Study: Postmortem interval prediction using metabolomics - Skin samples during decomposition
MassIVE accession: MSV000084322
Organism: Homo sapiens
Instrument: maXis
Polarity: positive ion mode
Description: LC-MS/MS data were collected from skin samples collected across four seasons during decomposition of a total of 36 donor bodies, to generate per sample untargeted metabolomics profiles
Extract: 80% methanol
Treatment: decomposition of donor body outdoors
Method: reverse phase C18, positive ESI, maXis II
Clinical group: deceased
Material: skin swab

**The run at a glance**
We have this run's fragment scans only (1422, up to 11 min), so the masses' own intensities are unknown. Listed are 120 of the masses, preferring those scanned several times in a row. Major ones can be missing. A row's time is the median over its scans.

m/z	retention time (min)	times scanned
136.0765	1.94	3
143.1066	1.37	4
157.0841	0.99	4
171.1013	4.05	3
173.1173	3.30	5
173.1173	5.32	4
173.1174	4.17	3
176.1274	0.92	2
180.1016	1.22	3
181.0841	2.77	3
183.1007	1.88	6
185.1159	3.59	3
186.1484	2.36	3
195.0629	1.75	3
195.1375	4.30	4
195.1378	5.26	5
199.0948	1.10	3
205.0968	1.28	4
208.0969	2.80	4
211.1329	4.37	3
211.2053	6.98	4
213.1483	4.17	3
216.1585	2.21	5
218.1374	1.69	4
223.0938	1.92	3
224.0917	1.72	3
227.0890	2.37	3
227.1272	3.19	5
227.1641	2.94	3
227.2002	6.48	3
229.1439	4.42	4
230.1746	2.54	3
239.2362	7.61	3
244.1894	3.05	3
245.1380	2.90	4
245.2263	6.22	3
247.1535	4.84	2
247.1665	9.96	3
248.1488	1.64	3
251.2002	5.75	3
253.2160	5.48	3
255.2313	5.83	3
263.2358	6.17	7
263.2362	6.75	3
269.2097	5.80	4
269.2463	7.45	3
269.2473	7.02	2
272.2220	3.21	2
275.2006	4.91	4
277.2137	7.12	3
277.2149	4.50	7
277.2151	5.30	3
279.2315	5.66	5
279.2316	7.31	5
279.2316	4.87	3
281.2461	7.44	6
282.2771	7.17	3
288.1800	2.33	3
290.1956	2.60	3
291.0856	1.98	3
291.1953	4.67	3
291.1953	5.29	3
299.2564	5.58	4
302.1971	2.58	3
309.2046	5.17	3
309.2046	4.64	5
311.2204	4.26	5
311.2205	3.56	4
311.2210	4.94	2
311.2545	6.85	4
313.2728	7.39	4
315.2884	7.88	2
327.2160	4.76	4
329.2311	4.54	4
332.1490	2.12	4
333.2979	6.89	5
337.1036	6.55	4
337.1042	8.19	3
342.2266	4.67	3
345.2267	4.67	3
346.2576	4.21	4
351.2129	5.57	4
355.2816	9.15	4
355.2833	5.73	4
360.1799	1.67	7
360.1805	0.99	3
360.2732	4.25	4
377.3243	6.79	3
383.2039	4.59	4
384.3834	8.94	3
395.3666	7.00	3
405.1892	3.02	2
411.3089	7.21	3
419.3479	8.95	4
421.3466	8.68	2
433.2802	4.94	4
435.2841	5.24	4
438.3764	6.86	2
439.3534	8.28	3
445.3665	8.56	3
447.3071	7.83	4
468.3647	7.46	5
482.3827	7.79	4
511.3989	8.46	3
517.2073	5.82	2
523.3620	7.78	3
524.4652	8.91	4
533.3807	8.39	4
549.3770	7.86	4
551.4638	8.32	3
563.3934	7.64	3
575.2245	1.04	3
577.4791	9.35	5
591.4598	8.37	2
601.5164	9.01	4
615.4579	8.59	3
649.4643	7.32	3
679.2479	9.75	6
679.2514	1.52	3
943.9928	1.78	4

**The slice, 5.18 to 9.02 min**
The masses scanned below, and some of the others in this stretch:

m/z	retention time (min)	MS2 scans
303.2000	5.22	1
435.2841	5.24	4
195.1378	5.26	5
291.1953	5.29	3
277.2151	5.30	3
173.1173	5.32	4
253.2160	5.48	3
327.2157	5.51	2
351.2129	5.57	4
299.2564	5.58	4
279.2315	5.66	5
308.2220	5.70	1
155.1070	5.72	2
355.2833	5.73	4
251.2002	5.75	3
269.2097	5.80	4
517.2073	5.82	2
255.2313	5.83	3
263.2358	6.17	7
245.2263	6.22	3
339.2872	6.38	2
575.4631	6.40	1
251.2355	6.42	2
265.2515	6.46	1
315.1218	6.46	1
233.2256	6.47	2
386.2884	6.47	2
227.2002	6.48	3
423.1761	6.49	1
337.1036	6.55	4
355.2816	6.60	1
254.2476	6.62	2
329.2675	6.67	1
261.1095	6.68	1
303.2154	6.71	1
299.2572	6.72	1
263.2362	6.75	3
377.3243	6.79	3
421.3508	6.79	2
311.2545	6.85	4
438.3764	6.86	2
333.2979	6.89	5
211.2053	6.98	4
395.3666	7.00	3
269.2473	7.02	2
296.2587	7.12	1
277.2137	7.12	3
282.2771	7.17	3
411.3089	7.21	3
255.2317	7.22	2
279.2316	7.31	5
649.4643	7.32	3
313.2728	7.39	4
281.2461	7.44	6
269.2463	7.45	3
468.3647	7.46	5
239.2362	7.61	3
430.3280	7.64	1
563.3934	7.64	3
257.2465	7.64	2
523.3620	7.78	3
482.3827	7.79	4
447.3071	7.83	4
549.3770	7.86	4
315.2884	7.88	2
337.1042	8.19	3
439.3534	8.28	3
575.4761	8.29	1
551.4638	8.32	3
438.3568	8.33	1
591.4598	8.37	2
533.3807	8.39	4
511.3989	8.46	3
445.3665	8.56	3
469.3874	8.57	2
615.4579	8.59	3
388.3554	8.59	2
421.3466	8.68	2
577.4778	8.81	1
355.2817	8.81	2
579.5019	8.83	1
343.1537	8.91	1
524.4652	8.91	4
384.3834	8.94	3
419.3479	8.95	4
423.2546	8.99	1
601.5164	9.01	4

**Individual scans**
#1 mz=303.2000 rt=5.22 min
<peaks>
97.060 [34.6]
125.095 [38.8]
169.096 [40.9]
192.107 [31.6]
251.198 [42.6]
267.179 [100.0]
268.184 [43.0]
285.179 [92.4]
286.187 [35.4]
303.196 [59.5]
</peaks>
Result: Neutral losses: 2 H2O to 267.179.

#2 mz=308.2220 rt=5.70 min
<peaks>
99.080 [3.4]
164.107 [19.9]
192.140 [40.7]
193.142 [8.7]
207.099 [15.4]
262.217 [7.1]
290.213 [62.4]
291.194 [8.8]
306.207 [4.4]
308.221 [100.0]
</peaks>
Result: C18H30NO3+; most likely C18H29NO3 as [M+H]+. No structure assigned. (p = 0.91).
Chance of each structure for C18H29NO3 [M+H]+:
- 18% CCCCCc1ccc(C(=O)CCCCCCCC(=O)O)[nH]1 (in silico)
- 82% not listed
Peak formulas, by exact mass:
- 99.080: C6H11O+
- 164.107: C10H14NO+
- 192.140: C12H18NO+
- 262.217: C17H28NO+ (loss of CH2O2)
- 290.213: C18H28NO2+ (loss of H2O)
- 291.194: C18H27O3+ (loss of NH3)
- 308.221: C18H30NO3+ precursor

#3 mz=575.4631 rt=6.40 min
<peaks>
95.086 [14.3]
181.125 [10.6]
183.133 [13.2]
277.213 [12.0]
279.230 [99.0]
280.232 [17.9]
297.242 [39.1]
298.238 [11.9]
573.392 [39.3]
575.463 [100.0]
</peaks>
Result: Tentative composition C34H64NaO5+. (p = 0.52).
Chance of each structure for C34H64O5 [M+Na]+:
- 10% CCCCCCCCCCCCCCCC(=O)OC(CC(=O)OC)C(=CC(O)(CC)CC(C)CCCC)CC (in silico)
- 90% not listed
Peak formulas, by exact mass:
- 95.086: C7H11+
- 277.213: C16H30NaO2+
- 575.463: C34H64NaO5+ precursor

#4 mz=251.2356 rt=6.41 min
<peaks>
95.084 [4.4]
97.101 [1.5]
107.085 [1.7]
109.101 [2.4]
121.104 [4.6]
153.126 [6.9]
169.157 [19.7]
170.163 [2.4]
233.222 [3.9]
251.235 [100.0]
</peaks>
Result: The ion is C17H31O+. A better scan would help confirm this. (p = 0.92).
Peak formulas, by exact mass:
- 95.084: C7H11+
- 97.101: C7H13+
- 107.085: C8H11+
- 109.101: C8H13+
- 153.126: C10H17O+ (loss of C7H14)
- 169.157: C11H21O+ (loss of C6H10)
- 251.235: C17H31O+ precursor

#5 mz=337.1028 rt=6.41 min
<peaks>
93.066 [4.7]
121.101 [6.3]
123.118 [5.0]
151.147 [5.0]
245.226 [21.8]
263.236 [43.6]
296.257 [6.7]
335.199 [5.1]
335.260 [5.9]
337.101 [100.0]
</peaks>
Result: Tentative composition C18H18NaO5+. This ion alone may not settle the call.

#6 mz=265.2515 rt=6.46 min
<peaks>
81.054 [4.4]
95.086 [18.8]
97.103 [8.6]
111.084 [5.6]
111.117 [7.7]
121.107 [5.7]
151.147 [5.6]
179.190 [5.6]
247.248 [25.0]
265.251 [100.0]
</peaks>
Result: Tentative composition C18H33O+.

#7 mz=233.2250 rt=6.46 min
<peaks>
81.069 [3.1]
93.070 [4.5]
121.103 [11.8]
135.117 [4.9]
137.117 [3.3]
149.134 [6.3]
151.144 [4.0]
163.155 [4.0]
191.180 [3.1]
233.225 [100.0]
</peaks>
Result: Tentative composition C17H29+.

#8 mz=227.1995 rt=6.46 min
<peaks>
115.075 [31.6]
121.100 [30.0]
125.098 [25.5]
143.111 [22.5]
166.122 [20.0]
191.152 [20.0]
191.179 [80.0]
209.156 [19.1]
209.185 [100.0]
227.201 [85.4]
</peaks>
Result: The ion is C14H27O2+. Much of the strong signal is not assigned to this ion.

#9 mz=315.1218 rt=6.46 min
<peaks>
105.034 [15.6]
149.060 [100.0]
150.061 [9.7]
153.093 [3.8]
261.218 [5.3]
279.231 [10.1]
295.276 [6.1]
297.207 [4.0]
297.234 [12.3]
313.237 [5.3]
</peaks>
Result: Tentatively Diethylene glycol dibenzoate, O=C(OCCOCCOC(=O)c1ccccc1)c1ccccc1 or a related isomer (C18H18O5, [M+H]+). (p = 0.59).
Chance of each structure for C18H18O5 [M+H]+:
- 43% Diethylene glycol dibenzoate, O=C(OCCOCCOC(=O)c1ccccc1)c1ccccc1
- 57% not listed
Peak formulas, by exact mass:
- 105.034: C7H5O+
- 149.060: C9H9O2+

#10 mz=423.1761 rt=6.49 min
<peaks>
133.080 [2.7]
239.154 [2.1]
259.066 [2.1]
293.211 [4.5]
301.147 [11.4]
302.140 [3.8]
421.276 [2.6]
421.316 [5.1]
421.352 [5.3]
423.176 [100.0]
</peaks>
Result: The ion is C23H28NaO6+. A better scan would help confirm this.

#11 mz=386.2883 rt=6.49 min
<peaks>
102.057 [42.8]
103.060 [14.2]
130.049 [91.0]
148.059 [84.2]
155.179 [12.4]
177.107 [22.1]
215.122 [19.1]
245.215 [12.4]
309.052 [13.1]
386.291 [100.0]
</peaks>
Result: Tentatively N-Palmitoyl glutamic acid, CCCCCCCCCCCCCCCC(=O)NC(CCC(=O)O)C(=O)O or a related isomer (C21H39NO5, [M+H]+). (p = 0.57). Class: Carboxylic acids and derivatives.
Chance of each structure for C21H39NO5 [M+H]+:
- 13% N-Palmitoyl glutamic acid, CCCCCCCCCCCCCCCC(=O)NC(CCC(=O)O)C(=O)O
- 87% not listed
Peak formulas, by exact mass:
- 102.057: C4H8NO2+
- 130.049: C5H8NO3+
- 148.059: C5H10NO4+
- 155.179: C11H23+
- 386.291: C21H40NO5+ precursor

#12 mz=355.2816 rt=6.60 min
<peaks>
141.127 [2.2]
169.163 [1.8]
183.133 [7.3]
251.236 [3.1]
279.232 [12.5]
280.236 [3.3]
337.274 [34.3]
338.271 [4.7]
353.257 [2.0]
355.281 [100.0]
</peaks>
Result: Tentative composition C21H39O4+. A better scan would help confirm this. (p = 0.77).
Peak formulas, by exact mass:
- 141.127: C9H17O+
- 251.236: C17H31O+
- 279.232: C18H31O2+ (loss of C3H8O2)
- 337.274: C21H37O3+ (loss of H2O)
- 355.281: C21H39O4+ precursor

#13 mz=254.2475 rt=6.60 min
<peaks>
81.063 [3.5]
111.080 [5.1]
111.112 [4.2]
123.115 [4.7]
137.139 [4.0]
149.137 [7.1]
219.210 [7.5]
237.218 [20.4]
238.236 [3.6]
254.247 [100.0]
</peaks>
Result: Tentative composition C16H32NO+.

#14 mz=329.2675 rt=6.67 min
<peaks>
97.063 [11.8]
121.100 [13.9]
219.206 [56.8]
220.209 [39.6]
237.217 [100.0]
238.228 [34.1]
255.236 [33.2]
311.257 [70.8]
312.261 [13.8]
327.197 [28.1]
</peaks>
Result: Tentative composition C19H37O4+. Much of the strong signal is not assigned to this ion.

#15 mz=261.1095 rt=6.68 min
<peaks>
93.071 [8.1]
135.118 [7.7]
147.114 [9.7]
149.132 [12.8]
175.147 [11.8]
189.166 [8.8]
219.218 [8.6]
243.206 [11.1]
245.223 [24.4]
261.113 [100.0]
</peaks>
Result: Tentative composition C15H17O4+. The call may need more than this one scan.

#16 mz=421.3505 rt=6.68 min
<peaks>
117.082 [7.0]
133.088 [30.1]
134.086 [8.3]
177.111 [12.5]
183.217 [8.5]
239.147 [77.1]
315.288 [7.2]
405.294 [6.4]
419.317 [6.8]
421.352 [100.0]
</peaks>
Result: Tentative composition C23H49O6+. (p = 0.57).
Chance of each structure for C23H48O6 [M+H]+:
- 10% 2-[2-[2-[2-(2-tridecoxyethoxy)ethoxy]ethoxy]ethoxy]ethanol, CCCCCCCCCCCCCOCCOCCOCCOCCOCCO
- 3% CCCCCCCCCC(CCC)OCCOCCOCCOCCOCCO
- 87% not listed
Peak formulas, by exact mass:
- 239.147: C10H23O6+
- 315.288: C19H39O3+
- 421.352: C23H49O6+ precursor

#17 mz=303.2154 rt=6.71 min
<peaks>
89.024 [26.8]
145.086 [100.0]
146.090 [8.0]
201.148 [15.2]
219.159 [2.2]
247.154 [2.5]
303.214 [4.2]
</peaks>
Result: Likely dibutyl 2-butoxybutanedioate, CCCCOC(=O)CC(OCCCC)C(=O)OCCCC (C16H30O5, [M+H]+). (p = 0.72).
Chance of each structure for C16H30O5 [M+H]+:
- 72% dibutyl 2-butoxybutanedioate, CCCCOC(=O)CC(OCCCC)C(=O)OCCCC
- 3% bis(2-methylpropyl) 2-(2-methylpropoxy)butanedioate, CC(C)COC(=O)CC(OCC(C)C)C(=O)OCC(C)C
- 25% not listed
Peak formulas, by exact mass:
- 89.024: C3H5O3+
- 145.086: C7H13O3+
- 201.148: C11H21O3+
- 303.214: C16H31O5+ precursor

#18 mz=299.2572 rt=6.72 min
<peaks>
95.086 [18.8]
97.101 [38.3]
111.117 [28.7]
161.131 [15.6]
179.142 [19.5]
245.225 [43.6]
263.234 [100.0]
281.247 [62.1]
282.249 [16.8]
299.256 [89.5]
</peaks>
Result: The ion is C18H35O3+. (p = 1.00).
Peak formulas, by exact mass:
- 95.086: C7H11+
- 97.101: C7H13+
- 111.117: C8H15+
- 161.131: C12H17+
- 245.225: C18H29+ (loss of 3 H2O)
- 281.247: C18H33O2+ (loss of H2O)
- 299.256: C18H35O3+ precursor

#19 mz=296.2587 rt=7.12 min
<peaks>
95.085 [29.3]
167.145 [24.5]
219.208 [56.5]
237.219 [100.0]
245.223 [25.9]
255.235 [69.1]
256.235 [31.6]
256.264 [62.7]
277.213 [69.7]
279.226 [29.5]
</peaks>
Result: The ion is C18H34NO2+. (p = 0.96).
Peak formulas, by exact mass:
- 95.085: C7H11+
- 167.145: C11H19O+
- 219.208: C16H27+ (loss of C2H7NO2)
- 237.219: C16H29O+ (loss of C2H5NO)
- 255.235: C16H31O2+ (loss of C2H3N)

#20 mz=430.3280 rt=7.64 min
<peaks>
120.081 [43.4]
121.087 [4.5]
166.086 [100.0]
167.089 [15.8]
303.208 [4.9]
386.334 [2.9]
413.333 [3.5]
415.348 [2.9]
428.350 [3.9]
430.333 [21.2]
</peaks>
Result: C27H44NO3+; most likely C27H43NO3 as [M+H]+. No structure assigned. (p = 0.94). Class: Carboxylic acids and derivatives.
Peak formulas, by exact mass:
- 120.081: C8H10N+
- 166.086: C9H12NO2+
- 430.333: C27H44NO3+ precursor

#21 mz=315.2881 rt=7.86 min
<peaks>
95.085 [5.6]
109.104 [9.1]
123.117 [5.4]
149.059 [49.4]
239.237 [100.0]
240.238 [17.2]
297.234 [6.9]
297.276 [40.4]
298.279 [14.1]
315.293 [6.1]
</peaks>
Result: C19H39O3+; most likely C19H38O3 as [M+H]+. No structure assigned. (p = 0.96). Class: Fatty Acyls.
Chance of each structure for C19H38O3 [M+H]+:
- 18% 3-hydroxypropyl hexadecanoate, CCCCCCCCCCCCCCCC(=O)OCCCO
- 5% 2-hydroxypropyl hexadecanoate, CCCCCCCCCCCCCCCC(=O)OCC(C)O
- 77% not listed
Peak formulas, by exact mass:
- 95.085: C7H11+
- 123.117: C9H15+
- 239.237: C16H31O+ (loss of C3H8O2)
- 297.276: C19H37O2+ (loss of H2O)
- 315.293: C19H39O3+ precursor

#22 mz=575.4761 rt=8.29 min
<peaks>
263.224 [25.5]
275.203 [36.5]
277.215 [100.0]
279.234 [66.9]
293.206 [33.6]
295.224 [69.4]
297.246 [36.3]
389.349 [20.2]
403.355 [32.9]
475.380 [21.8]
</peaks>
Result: No annotation.

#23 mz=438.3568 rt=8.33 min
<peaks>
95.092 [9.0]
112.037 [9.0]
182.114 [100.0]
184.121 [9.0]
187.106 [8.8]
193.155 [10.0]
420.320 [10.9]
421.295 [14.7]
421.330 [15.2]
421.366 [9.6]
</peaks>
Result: Neutral losses: NH3 to 421.330.

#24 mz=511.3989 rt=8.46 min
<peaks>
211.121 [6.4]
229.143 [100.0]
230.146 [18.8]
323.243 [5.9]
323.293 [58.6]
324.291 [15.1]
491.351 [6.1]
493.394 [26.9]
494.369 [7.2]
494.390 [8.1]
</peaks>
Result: C30H55O6+; most likely C30H54O6 as [M+H]+. No structure assigned. (p = 0.93). Class: Fatty Acyls.
Chance of each structure for C30H54O6 [M+H]+:
- 5% CCCCCCCCC=CCCCCCCCC(=O)OCC(C)OC(=O)CCCCCCCC(=O)O (in silico)
- 5% CCCCCCCCC=CCCCCCCCC(=O)OCCCOC(=O)CCCCCCCC(=O)O (in silico)
- 4% CCCCCCCCC=CCCCCCCCC(=O)OC(C)COC(=O)CCCCCCCC(=O)O (in silico)
- 86% not listed
Peak formulas, by exact mass:
- 229.143: C12H21O4+
- 323.243: C16H35O6+
- 323.293: C21H39O2+
- 493.394: C30H53O5+ (loss of H2O)

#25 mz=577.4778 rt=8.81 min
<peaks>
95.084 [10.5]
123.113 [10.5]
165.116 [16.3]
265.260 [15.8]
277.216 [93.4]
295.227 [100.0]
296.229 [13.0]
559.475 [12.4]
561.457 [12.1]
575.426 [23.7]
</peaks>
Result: Tentative composition C36H65O5+. (p = 0.59).
Peak formulas, by exact mass:
- 95.084: C7H11+
- 277.216: C18H29O2+
- 295.227: C18H31O3+
- 559.475: C36H63O4+ (loss of H2O)
- 561.457: C35H61O5+ (loss of CH4)

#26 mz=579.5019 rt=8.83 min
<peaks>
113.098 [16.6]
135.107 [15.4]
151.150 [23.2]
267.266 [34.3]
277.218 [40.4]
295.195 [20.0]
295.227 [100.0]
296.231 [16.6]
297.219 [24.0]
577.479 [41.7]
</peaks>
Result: Low-mass fragments fit 151.150 C11H19+.

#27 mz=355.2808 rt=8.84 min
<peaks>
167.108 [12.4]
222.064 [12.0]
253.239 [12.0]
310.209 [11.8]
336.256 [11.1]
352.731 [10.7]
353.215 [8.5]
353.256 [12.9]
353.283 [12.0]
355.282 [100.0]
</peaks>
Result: Tentative composition C21H39O4+. A better scan would help confirm this.

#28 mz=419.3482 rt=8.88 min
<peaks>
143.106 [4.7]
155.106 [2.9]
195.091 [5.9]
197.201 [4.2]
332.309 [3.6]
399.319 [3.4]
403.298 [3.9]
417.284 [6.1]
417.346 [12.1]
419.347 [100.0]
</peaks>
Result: Tentative composition C27H47O3+. A better scan would help confirm this.

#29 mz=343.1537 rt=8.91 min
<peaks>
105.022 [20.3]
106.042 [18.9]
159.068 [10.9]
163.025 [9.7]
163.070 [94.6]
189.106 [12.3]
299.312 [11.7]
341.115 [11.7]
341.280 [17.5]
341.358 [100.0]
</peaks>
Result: The ion is C20H23O5+. A better scan would help confirm this. Much of the strong signal is not assigned to this ion.

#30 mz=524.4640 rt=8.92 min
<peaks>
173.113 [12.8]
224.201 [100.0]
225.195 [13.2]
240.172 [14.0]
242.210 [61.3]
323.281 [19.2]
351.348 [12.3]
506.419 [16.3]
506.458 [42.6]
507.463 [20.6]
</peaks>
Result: Tentatively the lipid Cer 32:2;O3 (C32H61NO4, [M+H]+). (p = 0.57).
Peak formulas, by exact mass:
- 224.201: C14H26NO+
- 242.210: C14H28NO2+
- 506.458: C32H60NO3+ (loss of H2O)

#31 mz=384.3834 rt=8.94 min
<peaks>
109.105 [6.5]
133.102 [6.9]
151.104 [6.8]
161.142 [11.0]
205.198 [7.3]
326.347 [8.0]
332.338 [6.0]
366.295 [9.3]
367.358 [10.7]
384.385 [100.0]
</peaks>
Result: Tentative composition C24H50NO2+.

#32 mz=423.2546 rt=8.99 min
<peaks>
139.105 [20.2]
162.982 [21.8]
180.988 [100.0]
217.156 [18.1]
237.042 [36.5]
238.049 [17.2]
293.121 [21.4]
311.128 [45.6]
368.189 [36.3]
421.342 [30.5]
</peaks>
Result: Tentative composition C20H40O7P+. A better scan would help confirm this.

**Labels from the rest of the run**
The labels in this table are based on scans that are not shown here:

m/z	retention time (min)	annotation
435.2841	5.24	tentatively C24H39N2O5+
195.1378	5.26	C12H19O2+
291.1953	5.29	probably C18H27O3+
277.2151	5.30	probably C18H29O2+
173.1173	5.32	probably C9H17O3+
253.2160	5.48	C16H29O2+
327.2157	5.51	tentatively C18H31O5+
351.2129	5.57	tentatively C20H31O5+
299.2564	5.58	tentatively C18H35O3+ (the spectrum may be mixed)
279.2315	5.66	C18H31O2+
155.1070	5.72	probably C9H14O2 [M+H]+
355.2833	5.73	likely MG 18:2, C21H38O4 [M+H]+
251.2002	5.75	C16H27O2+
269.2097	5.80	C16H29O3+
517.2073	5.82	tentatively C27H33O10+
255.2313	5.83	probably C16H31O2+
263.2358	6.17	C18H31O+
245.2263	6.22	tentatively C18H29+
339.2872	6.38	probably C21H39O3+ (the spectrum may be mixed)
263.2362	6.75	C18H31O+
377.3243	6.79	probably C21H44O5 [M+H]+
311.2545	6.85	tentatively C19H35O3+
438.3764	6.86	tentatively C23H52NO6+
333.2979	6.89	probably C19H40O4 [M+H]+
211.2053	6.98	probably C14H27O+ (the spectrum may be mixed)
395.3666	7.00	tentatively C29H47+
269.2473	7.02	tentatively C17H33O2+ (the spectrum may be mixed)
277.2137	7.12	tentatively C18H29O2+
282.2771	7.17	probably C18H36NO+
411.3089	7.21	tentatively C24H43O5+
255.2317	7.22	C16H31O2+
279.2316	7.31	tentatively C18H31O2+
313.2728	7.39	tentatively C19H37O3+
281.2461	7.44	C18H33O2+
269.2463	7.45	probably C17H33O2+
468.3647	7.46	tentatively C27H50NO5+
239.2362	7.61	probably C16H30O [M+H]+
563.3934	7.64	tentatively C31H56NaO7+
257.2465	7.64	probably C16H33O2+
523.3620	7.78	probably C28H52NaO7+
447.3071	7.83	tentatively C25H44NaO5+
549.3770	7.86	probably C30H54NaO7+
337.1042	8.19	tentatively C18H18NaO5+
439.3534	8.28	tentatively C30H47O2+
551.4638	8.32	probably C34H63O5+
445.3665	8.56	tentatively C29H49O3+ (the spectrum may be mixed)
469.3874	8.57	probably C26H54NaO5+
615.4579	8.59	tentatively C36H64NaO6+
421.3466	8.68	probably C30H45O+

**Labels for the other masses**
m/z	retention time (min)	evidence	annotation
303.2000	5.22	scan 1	not assigned
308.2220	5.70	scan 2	probably C18H29NO3 [M+H]+
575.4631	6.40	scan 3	tentatively C34H64NaO5+
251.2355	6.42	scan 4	probably C17H31O+
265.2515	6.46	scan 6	tentatively C18H33O+
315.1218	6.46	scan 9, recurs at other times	tentatively Diethylene glycol dibenzoate or an isomer, C18H18O5 [M+H]+, usually a lab contaminant (perhaps background, or a peak's tail)
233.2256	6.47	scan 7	tentatively C17H29+
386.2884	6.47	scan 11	tentatively N-Palmitoyl glutamic acid or an isomer, C21H39NO5 [M+H]+
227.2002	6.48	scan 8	probably C14H27O2+ (the spectrum may be mixed)
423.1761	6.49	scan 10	probably C23H28NaO6+
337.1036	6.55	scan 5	tentatively C18H18NaO5+
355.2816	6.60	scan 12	tentatively C21H39O4+
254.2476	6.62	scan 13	tentatively C16H32NO+
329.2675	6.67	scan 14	tentatively C19H37O4+ (the spectrum may be mixed)
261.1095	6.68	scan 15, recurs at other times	tentatively C15H17O4+ (perhaps background, or a peak's tail)
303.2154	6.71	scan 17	likely dibutyl 2-butoxybutanedioate, C16H30O5 [M+H]+, usually a lab contaminant
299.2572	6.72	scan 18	C18H35O3+
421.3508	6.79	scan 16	tentatively C23H49O6+
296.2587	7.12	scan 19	C18H34NO2+
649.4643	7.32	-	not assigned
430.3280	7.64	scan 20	probably C27H43NO3 [M+H]+
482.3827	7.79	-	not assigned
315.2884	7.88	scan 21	probably C19H38O3 [M+H]+
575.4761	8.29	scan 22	not assigned
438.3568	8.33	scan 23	not assigned
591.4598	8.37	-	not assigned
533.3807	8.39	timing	probably [M+Na]+ of the molecule that gives 511.3989 (C30H54O6)
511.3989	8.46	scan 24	probably C30H54O6 [M+H]+
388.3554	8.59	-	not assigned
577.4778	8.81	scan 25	tentatively C36H65O5+
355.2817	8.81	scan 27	tentatively C21H39O4+
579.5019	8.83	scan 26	not assigned
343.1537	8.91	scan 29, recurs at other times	probably C20H23O5+ (the spectrum may be mixed) (perhaps background, or a peak's tail)
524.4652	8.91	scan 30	tentatively Cer 32:2;O3, C32H61NO4 [M+H]+
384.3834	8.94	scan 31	tentatively C24H50NO2+
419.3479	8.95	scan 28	tentatively C27H47O3+
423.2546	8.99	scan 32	tentatively C20H40O7P+
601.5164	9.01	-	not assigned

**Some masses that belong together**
- At 8.46 min, 2 masses probably come from one molecule, C30H54O6: 511.3989 [M+H]+ and 533.3807 [M+Na]+.